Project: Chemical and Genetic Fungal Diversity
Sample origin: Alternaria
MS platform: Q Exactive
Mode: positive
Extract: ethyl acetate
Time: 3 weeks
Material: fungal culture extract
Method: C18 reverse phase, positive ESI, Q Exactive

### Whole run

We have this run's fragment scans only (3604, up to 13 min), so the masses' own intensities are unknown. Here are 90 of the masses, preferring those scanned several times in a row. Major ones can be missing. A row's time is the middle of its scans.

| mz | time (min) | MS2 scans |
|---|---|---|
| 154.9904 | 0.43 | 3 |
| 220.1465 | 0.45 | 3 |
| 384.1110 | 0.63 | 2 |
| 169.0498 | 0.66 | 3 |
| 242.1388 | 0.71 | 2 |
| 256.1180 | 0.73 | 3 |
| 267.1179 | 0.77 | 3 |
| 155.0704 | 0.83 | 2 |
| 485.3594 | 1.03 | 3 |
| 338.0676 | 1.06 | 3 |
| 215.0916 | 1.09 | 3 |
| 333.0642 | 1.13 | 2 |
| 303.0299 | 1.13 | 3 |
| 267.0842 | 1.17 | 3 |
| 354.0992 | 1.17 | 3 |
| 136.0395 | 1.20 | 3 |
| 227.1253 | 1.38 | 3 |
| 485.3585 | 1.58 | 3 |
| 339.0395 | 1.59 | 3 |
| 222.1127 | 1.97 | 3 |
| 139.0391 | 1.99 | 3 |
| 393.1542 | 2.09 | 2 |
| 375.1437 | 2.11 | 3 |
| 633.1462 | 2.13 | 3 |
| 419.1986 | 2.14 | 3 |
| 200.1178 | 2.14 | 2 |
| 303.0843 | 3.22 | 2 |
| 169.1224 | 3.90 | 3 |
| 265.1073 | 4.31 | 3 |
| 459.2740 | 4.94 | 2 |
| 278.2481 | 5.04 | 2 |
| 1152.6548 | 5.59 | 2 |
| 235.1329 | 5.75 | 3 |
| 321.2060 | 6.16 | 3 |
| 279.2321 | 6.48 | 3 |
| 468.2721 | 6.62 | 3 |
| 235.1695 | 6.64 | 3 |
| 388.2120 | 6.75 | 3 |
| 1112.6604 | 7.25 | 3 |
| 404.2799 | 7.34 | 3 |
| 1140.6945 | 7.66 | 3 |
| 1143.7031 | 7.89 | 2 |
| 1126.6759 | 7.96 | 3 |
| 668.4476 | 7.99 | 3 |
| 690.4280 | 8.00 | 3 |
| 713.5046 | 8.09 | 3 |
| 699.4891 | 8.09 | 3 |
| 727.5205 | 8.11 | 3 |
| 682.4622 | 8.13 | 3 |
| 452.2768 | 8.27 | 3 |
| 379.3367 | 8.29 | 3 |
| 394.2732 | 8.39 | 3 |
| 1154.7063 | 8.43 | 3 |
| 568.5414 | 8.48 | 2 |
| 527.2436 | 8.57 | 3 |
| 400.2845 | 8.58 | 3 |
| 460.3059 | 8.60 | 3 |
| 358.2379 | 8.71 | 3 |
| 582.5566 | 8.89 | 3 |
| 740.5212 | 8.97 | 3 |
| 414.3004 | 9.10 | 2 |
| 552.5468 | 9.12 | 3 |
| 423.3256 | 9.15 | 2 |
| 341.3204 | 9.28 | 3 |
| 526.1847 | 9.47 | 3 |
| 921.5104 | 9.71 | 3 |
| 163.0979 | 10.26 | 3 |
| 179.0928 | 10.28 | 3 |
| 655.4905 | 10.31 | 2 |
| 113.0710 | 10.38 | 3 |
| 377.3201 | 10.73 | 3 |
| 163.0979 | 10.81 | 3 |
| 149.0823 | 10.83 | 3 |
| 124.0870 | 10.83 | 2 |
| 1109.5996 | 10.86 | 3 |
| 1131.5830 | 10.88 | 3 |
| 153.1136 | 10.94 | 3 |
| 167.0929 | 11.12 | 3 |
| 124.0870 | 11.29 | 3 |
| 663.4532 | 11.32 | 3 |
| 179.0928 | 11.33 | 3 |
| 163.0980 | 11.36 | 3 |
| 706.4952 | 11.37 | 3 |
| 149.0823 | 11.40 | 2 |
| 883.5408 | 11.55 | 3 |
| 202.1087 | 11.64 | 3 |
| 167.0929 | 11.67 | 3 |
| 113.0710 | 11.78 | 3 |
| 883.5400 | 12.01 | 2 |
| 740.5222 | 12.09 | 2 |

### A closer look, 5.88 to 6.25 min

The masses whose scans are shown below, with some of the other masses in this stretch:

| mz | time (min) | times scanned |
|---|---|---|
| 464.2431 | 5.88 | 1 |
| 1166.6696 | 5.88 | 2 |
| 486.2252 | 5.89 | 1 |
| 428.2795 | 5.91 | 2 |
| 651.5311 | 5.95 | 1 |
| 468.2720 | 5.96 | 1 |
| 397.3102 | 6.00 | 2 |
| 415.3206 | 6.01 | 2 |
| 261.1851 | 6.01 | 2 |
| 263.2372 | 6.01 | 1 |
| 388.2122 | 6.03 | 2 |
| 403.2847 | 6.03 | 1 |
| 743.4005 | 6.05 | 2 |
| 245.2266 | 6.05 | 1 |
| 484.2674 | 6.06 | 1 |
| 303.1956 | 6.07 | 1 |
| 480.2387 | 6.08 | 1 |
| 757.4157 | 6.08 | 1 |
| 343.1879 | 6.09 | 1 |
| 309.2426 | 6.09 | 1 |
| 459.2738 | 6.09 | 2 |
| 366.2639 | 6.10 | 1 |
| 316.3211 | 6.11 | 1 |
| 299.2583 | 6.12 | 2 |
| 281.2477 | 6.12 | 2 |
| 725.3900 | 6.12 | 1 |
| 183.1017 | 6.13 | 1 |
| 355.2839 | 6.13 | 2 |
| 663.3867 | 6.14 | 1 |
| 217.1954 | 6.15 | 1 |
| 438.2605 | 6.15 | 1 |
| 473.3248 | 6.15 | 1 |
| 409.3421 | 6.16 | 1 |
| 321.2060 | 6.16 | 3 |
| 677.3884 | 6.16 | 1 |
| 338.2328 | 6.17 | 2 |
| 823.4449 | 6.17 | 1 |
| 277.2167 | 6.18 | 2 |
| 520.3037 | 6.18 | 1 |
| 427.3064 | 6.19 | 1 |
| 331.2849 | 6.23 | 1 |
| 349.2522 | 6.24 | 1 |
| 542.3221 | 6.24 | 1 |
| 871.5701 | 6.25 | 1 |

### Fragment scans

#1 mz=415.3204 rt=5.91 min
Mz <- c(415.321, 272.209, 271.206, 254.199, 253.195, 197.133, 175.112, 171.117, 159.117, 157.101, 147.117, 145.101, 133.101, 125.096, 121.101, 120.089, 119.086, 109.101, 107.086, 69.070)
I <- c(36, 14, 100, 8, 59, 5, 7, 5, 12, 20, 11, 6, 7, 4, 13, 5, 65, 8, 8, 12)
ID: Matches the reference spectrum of diosgenin. Formula C27H42O3, ion [M+H]+, structure CC1CCC2(OC1)OC1CC3C4CC=C5CC(O)CCC5(C)C4CCC3(C)C1C2C.
Peaks:
  107.086 C8H11+
  109.101 C8H13+
  119.086 C9H11+
  133.101 C10H13+
  145.101 C11H13+
  147.117 C11H15+
  157.101 C12H13+
  159.117 C12H15+
  171.117 C13H15+
  175.112 C12H15O+
  197.133 C15H17+
  253.195 C19H25+
  271.206 C19H27O+
  415.321 C27H43O3+ precursor

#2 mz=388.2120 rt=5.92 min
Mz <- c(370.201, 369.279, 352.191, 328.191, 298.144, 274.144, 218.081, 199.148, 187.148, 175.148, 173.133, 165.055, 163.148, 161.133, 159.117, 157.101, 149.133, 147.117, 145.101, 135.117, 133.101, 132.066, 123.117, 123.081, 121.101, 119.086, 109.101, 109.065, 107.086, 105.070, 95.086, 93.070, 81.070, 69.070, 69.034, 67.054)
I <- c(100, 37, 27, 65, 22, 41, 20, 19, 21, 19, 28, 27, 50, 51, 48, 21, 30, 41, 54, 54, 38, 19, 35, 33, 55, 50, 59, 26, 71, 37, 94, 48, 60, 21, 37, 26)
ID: Composition C22H30NO5+; not identified further. Confidence 0.98.
Peaks:
  67.054 C5H7+
  69.034 C4H5O+
  69.070 C5H9+
  81.070 C6H9+
  93.070 C7H9+
  95.086 C7H11+
  105.070 C8H9+
  107.086 C8H11+
  109.065 C7H9O+
  109.101 C8H13+
  119.086 C9H11+
  123.081 C8H11O+
  123.117 C9H15+
  132.066 C5H10NO3+
  133.101 C10H13+
  135.117 C10H15+
  145.101 C11H13+
  147.117 C11H15+
  149.133 C11H17+
  157.101 C12H13+
  159.117 C12H15+
  161.133 C12H17+
  163.148 C12H19+
  165.055 C9H9O3+
  173.133 C13H17+
  175.148 C13H19+
  187.148 C14H19+
  199.148 C15H19+
  218.081 C12H12NO3+
  274.144 C16H20NO3+
  298.144 C18H20NO3+
  328.191 C20H26NO3+
  352.191 C22H26NO3+
  370.201 C22H28NO4+

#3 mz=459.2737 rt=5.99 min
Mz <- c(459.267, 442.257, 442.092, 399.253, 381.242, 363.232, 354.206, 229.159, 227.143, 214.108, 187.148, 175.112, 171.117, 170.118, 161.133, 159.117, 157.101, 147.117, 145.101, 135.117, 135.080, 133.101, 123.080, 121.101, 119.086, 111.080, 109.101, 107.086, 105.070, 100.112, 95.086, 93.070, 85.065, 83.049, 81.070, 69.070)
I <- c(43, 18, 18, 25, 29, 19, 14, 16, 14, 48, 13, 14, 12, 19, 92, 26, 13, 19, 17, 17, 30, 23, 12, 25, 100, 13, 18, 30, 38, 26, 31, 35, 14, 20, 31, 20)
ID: Composition C27H39O6+; not identified further. Confidence 1.00.
Peaks:
  69.070 C5H9+
  81.070 C6H9+
  83.049 C5H7O+
  85.065 C5H9O+
  93.070 C7H9+
  95.086 C7H11+
  105.070 C8H9+
  107.086 C8H11+
  109.101 C8H13+
  111.080 C7H11O+
  119.086 C9H11+
  123.080 C8H11O+
  133.101 C10H13+
  135.080 C9H11O+
  135.117 C10H15+
  145.101 C11H13+
  147.117 C11H15+
  157.101 C12H13+
  159.117 C12H15+
  161.133 C12H17+
  171.117 C13H15+
  175.112 C12H15O+
  187.148 C14H19+
  227.143 C16H19O+
  229.159 C16H21O+
  363.232 C25H31O2+
  381.242 C25H33O3+
  399.253 C25H35O4+

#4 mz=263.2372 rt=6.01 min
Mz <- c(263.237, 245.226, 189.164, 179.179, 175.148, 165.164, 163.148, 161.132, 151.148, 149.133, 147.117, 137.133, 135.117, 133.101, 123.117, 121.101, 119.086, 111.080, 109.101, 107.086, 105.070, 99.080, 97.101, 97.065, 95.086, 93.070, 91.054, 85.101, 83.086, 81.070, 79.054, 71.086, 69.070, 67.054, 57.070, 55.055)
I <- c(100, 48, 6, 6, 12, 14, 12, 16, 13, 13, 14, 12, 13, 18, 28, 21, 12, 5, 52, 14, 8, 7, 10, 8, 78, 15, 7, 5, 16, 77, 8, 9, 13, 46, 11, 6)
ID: Composition C18H31O+; not identified further. Confidence 1.00.
Peaks:
  55.055 C4H7+
  57.070 C4H9+
  67.054 C5H7+
  69.070 C5H9+
  71.086 C5H11+
  79.054 C6H7+
  81.070 C6H9+
  83.086 C6H11+
  85.101 C6H13+
  91.054 C7H7+
  93.070 C7H9+
  95.086 C7H11+
  97.065 C6H9O+
  97.101 C7H13+
  99.080 C6H11O+
  105.070 C8H9+
  107.086 C8H11+
  109.101 C8H13+
  111.080 C7H11O+
  119.086 C9H11+
  123.117 C9H15+
  133.101 C10H13+
  135.117 C10H15+
  137.133 C10H17+
  147.117 C11H15+
  149.133 C11H17+
  151.148 C11H19+
  161.132 C12H17+
  163.148 C12H19+
  165.164 C12H21+
  175.148 C13H19+
  179.179 C13H23+
  189.164 C14H21+
  245.226 C18H29+
  263.237 C18H31O+ precursor

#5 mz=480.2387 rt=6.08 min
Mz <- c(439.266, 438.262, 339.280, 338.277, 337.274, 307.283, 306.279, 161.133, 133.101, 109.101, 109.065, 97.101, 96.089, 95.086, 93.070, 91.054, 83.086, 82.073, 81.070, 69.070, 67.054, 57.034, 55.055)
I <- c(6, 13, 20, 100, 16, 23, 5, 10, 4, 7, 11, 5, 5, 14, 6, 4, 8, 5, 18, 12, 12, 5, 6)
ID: Composition C28H34NO6+; not identified further. A better scan would help confirm this. Much of the strong signal is not assigned to this ion.

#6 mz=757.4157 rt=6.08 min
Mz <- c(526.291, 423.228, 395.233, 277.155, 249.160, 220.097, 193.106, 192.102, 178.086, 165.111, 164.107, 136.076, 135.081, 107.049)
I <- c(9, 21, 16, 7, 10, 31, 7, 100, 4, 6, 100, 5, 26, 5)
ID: Small ions: 164.107 C10H14NO+, 136.076 C8H10NO+, 135.081 C9H11O+, 107.049 C7H7O+. Formula: undetermined. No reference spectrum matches.

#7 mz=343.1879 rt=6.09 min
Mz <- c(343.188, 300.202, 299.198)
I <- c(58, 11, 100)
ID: Ion C19H28NaO4+, likely [M+Na]+ of C19H28O4; structure open. Confidence 0.78.
Peaks:
  299.198 C18H28NaO2+
  343.188 C19H28NaO4+ precursor

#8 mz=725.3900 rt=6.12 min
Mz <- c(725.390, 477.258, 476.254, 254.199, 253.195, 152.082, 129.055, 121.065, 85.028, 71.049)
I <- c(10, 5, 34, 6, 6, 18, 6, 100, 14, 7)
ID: Tentative composition C42H53N4O7+. Another ion of the same compound would help confirm this. Confidence 0.73.
Peaks:
  71.049 C4H7O+
  85.028 C4H5O2+
  121.065 C8H9O+
  129.055 C6H9O3+
  152.082 C7H10N3O+
  253.195 C19H25+
  476.254 C28H34N3O4+
  725.390 C42H53N4O7+ precursor

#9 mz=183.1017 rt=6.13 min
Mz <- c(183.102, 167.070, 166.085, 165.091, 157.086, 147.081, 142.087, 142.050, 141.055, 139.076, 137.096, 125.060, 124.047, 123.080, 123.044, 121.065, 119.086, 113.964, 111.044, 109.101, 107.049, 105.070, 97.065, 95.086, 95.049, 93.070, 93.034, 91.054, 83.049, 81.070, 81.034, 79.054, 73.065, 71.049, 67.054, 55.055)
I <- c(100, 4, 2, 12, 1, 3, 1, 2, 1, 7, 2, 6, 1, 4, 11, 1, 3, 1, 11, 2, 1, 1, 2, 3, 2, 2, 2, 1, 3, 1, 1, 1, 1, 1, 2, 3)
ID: Ion C10H15O3+, likely [M+H]+ of C10H14O3; structure open. Confidence 0.86.
Peaks:
  55.055 C4H7+
  67.054 C5H7+
  71.049 C4H7O+
  73.065 C4H9O+
  79.054 C6H7+
  81.034 C5H5O+
  81.070 C6H9+
  83.049 C5H7O+
  91.054 C7H7+
  93.034 C6H5O+
  93.070 C7H9+
  95.049 C6H7O+
  95.086 C7H11+
  97.065 C6H9O+
  105.070 C8H9+
  107.049 C7H7O+
  109.101 C8H13+
  111.044 C6H7O2+
  119.086 C9H11+
  121.065 C8H9O+
  123.044 C7H7O2+
  123.080 C8H11O+
  125.060 C7H9O2+
  137.096 C9H13O+
  139.076 C8H11O2+
  141.055 C7H9O3+
  147.081 C10H11O+
  157.086 C8H13O3+
  165.091 C10H13O2+
  167.070 C9H11O3+
  183.102 C10H15O3+ precursor

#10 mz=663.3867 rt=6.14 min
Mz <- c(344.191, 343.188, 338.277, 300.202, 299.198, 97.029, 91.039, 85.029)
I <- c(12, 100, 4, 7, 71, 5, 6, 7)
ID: Appears at about the same time as scan 7, and together they fit one molecule, C19H28O4, as [M+Na]+ there and [2M+Na]+ here. Without that clue: Small ions: 91.039 C3H7O3+, 85.029 C4H5O2+. Formula: undetermined. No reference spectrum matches.

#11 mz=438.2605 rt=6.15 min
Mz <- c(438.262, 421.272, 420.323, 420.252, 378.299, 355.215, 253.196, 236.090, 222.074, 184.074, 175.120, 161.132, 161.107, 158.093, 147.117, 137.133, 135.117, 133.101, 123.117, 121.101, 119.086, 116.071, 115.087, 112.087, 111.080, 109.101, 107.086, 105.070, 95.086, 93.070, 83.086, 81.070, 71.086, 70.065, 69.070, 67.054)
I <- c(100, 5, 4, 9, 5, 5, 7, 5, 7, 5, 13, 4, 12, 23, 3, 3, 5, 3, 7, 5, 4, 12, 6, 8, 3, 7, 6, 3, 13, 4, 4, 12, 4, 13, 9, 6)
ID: Ion C25H37NNaO4+, likely [M+Na]+ of C25H37NO4; structure open. A better scan would help confirm this. Confidence 0.72.
Peaks:
  67.054 C5H7+
  69.070 C5H9+
  70.065 C4H8N+
  71.086 C5H11+
  81.070 C6H9+
  83.086 C6H11+
  93.070 C7H9+
  95.086 C7H11+
  105.070 C8H9+
  107.086 C8H11+
  109.101 C8H13+
  111.080 C7H11O+
  116.071 C5H10NO2+
  119.086 C9H11+
  123.117 C9H15+
  133.101 C10H13+
  135.117 C10H15+
  137.133 C10H17+
  147.117 C11H15+
  161.132 C12H17+
  222.074 C9H13NNaO4+
  236.090 C10H15NNaO4+
  253.196 C19H25+
  355.215 C22H29NO3+•
  420.252 C25H35NNaO3+
  438.262 C25H37NNaO4+ precursor

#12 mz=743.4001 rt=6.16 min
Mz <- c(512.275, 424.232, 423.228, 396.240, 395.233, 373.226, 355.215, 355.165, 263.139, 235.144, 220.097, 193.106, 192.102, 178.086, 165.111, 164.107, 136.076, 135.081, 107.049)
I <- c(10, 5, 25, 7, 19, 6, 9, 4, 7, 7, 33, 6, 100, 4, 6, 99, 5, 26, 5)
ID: Tentative composition C42H55N4O8+. Confidence 0.78.
Peaks:
  107.049 C7H7O+
  135.081 C9H11O+
  136.076 C8H10NO+
  164.107 C10H14NO+
  178.086 C10H12NO2+
  192.102 C11H14NO2+
  220.097 C12H14NO3+
  235.144 C13H19N2O2+
  263.139 C14H19N2O3+
  355.165 C20H23N2O4+
  395.233 C24H31N2O3+
  396.240 C21H34NO6+
  423.228 C25H31N2O4+
  512.275 C28H38N3O6+

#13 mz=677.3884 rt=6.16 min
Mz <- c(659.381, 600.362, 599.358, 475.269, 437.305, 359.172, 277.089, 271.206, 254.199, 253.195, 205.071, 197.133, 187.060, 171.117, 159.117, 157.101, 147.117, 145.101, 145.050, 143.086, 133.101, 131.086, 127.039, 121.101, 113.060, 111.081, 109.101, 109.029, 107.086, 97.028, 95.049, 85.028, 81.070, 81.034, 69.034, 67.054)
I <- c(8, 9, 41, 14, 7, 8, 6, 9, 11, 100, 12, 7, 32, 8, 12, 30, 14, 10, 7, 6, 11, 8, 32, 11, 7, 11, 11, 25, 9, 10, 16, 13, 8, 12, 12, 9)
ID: Tentative formulas, best first: C37H57O11+, score 0.80. Top candidate: [M+H]+ of C37H56O11. If C37H57O11+: peaks explained: 659.381 C37H55O10+, 599.358 C35H51O8+, 475.269 C27H39O7+, 437.305 C29H41O3+, 271.206 C19H27O+, 253.195 C19H25+, 205.071 C8H13O6+, 197.133 C15H17+, 187.060 C8H11O5+, 171.117 C13H15+, 159.117 C12H15+, 157.101 C12H13+, 147.117 C11H15+, 145.101 C11H13+, 145.050 C6H9O4+, 143.086 C11H11+, 133.101 C10H13+, 131.086 C10H11+, 127.039 C6H7O3+, 113.060 C6H9O2+, 111.081 C7H11O+, 109.101 C8H13+, 109.029 C6H5O2+, 107.086 C8H11+, 97.028 C5H5O2+, 95.049 C6H7O+, 85.028 C4H5O2+, 81.070 C6H9+, 81.034 C5H5O+, 69.034 C4H5O+, 67.054 C5H7+. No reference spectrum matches.

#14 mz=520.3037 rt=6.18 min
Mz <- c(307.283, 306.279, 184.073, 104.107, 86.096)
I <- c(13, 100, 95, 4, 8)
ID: Tentatively CCCCCC=CCC=CCCCCCCCC(=O)NCCOP(=O)(O)OCC(O)COC(C)=O or a related isomer (C25H46NO8P, [M+H]+). Confidence 0.66.
Peaks:
  86.096 C5H12N+
  104.107 C5H14NO+
  184.073 C5H15NO4P+
  306.279 C20H36NO+

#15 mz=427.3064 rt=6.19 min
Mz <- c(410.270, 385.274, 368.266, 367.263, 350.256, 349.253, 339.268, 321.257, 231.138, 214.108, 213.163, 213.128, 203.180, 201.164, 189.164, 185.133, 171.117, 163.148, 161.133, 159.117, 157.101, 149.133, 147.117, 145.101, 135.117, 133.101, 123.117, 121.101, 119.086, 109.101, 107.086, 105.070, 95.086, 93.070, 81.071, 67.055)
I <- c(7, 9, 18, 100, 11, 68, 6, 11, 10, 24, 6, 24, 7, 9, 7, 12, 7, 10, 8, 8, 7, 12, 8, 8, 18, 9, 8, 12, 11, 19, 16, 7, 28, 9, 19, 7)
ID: Tentative composition C24H43O6+. A better scan would help confirm this. Much of the strong signal is not assigned to this ion.

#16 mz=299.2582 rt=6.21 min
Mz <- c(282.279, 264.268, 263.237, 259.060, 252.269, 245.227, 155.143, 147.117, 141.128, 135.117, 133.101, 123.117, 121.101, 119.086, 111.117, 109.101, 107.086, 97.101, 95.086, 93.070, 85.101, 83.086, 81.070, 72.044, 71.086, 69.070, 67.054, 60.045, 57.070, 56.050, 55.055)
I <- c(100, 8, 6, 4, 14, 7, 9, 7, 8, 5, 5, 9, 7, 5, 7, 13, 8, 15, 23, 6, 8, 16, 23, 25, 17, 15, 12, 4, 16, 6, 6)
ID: Ion C18H35O3+, likely [M+H]+ of C18H34O3; structure open. Confidence 0.74.
Peaks:
  55.055 C4H7+
  57.070 C4H9+
  67.054 C5H7+
  69.070 C5H9+
  71.086 C5H11+
  81.070 C6H9+
  83.086 C6H11+
  85.101 C6H13+
  93.070 C7H9+
  95.086 C7H11+
  97.101 C7H13+
  107.086 C8H11+
  109.101 C8H13+
  111.117 C8H15+
  119.086 C9H11+
  123.117 C9H15+
  133.101 C10H13+
  135.117 C10H15+
  141.128 C9H17O+
  147.117 C11H15+
  155.143 C10H19O+
  245.227 C18H29+
  263.237 C18H31O+
Possible structures for C18H34O3 [M+H]+ (probability):
  FA 18:1+1O, CCCCCCCCC1OC1CCCCCCCC(=O)O, p=8%
  something else, p=92%

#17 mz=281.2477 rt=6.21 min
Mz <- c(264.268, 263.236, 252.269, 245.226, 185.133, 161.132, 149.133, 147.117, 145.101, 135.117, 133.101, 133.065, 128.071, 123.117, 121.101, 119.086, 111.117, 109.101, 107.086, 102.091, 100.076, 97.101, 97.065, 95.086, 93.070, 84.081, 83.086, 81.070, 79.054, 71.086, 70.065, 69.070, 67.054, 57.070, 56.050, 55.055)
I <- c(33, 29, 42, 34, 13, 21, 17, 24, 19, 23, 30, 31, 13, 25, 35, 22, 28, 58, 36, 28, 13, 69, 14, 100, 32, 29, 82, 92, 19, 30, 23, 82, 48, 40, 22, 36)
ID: Losses from the precursor: H2O to 263.236, 2 H2O to 245.226. Small ions: 149.133 C11H17+, 135.117 C10H15+, 123.117 C9H15+, 111.117 C8H15+, 109.101 C8H13+, 107.086 C8H11+, 97.101 C7H13+, 97.065 C6H9O+, 95.086 C7H11+, 93.070 C7H9+, 83.086 C6H11+, 81.070 C6H9+, 79.054 C6H7+, 71.086 C5H11+, 70.065 C4H8N+, 69.070 C5H9+, 67.054 C5H7+, 57.070 C4H9+, 56.050 C3H6N+, 55.055 C4H7+. Often a marker: 70.065 (proline immonium); isomers are possible. Formula: undetermined. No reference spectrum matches.

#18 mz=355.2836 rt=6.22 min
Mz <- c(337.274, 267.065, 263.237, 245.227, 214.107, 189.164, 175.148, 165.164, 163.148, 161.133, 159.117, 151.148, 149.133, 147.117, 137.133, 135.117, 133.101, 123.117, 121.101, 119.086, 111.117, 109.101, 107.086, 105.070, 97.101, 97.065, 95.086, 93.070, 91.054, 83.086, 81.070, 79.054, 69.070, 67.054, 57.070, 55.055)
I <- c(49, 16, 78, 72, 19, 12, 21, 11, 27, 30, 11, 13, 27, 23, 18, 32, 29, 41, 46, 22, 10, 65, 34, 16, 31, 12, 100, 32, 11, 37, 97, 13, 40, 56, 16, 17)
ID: Ion C21H39O4+, likely [M+H]+ of C21H38O4; structure open. Confidence 0.97.
Peaks:
  55.055 C4H7+
  57.070 C4H9+
  67.054 C5H7+
  69.070 C5H9+
  79.054 C6H7+
  81.070 C6H9+
  83.086 C6H11+
  91.054 C7H7+
  93.070 C7H9+
  95.086 C7H11+
  97.065 C6H9O+
  97.101 C7H13+
  105.070 C8H9+
  107.086 C8H11+
  109.101 C8H13+
  111.117 C8H15+
  119.086 C9H11+
  123.117 C9H15+
  133.101 C10H13+
  135.117 C10H15+
  137.133 C10H17+
  147.117 C11H15+
  149.133 C11H17+
  151.148 C11H19+
  159.117 C12H15+
  161.133 C12H17+
  163.148 C12H19+
  165.164 C12H21+
  175.148 C13H19+
  189.164 C14H21+
  245.227 C18H29+
  263.237 C18H31O+
  337.274 C21H37O3+

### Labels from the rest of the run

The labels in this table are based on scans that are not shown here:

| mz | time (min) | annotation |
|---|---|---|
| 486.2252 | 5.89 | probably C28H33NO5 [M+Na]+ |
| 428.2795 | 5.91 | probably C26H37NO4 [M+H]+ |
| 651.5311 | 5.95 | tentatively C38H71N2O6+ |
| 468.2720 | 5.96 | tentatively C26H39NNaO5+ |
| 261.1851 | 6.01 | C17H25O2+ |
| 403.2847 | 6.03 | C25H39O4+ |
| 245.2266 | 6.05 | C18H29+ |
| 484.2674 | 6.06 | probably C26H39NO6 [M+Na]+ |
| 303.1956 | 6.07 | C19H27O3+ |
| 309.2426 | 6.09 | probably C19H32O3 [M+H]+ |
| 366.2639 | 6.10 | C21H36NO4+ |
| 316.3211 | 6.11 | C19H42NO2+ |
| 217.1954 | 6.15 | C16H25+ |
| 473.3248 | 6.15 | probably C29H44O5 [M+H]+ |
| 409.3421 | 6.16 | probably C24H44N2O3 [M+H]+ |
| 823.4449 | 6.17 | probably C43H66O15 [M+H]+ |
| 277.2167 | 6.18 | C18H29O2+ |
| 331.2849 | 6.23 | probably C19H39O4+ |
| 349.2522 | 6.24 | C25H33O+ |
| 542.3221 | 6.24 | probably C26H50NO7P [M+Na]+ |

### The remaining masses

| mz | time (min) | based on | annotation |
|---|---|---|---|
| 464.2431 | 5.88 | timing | probably [M+H]+ of the molecule that gives 486.2252 (C28H33NO5) |
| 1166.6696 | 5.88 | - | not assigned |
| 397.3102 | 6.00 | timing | probably [M+H-H2O]+ of the molecule that gives 415.3206 (putatively diosgenin) |
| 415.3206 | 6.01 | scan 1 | putatively diosgenin, C27H42O3 [M+H]+ |
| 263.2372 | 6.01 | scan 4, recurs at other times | C18H31O+ (perhaps background, or a peak's tail) |
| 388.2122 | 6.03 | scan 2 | C22H30NO5+ |
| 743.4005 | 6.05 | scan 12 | tentatively C42H55N4O8+ |
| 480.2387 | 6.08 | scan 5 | probably C28H34NO6+ (the spectrum may be mixed) |
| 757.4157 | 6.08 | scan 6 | not assigned |
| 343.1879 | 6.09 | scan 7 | probably C19H28O4 [M+Na]+ |
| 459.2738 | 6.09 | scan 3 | C27H39O6+ |
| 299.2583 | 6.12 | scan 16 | probably C18H34O3 [M+H]+ |
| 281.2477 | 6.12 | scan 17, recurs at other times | not assigned (perhaps background, or a peak's tail) |
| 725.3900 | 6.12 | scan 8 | tentatively C42H53N4O7+ |
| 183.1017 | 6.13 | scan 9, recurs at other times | probably C10H14O3 [M+H]+ (perhaps background, or a peak's tail) |
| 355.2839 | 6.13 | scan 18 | probably C21H38O4 [M+H]+ |
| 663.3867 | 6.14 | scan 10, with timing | probably [2M+Na]+ of the molecule that gives 343.1879 (C19H28O4) |
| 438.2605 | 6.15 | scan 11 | probably C25H37NO4 [M+Na]+ |
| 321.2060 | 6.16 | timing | probably [M+H]+ of the molecule that gives 343.1879 (C19H28O4) |
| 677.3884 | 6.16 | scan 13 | not assigned |
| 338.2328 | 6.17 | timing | probably [M+NH4]+ of the molecule that gives 343.1879 (C19H28O4) |
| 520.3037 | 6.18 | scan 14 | tentatively CCCCCC=CCC=CCCCCCCCC(=O)NCCOP(=O)(O)OCC(O)COC(C)=O or an isomer, C25H46NO8P [M+H]+ |
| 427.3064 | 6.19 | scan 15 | tentatively C24H43O6+ (the spectrum may be mixed) |
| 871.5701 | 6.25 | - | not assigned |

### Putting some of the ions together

- At 5.89 min, 2 masses probably come from one molecule, C28H33NO5: 486.2252 [M+Na]+ and 464.2431 [M+H]+.
- At 6.01 min, 2 masses probably come from one molecule, putatively diosgenin (C27H42O3): 415.3206 [M+H]+ and 397.3102 [M+H-H2O]+.
- At 6.09 min, 4 masses probably come from one molecule, C19H28O4: 343.1879 [M+Na]+, 321.2060 [M+H]+, 338.2328 [M+NH4]+ and 663.3867 [2M+Na]+.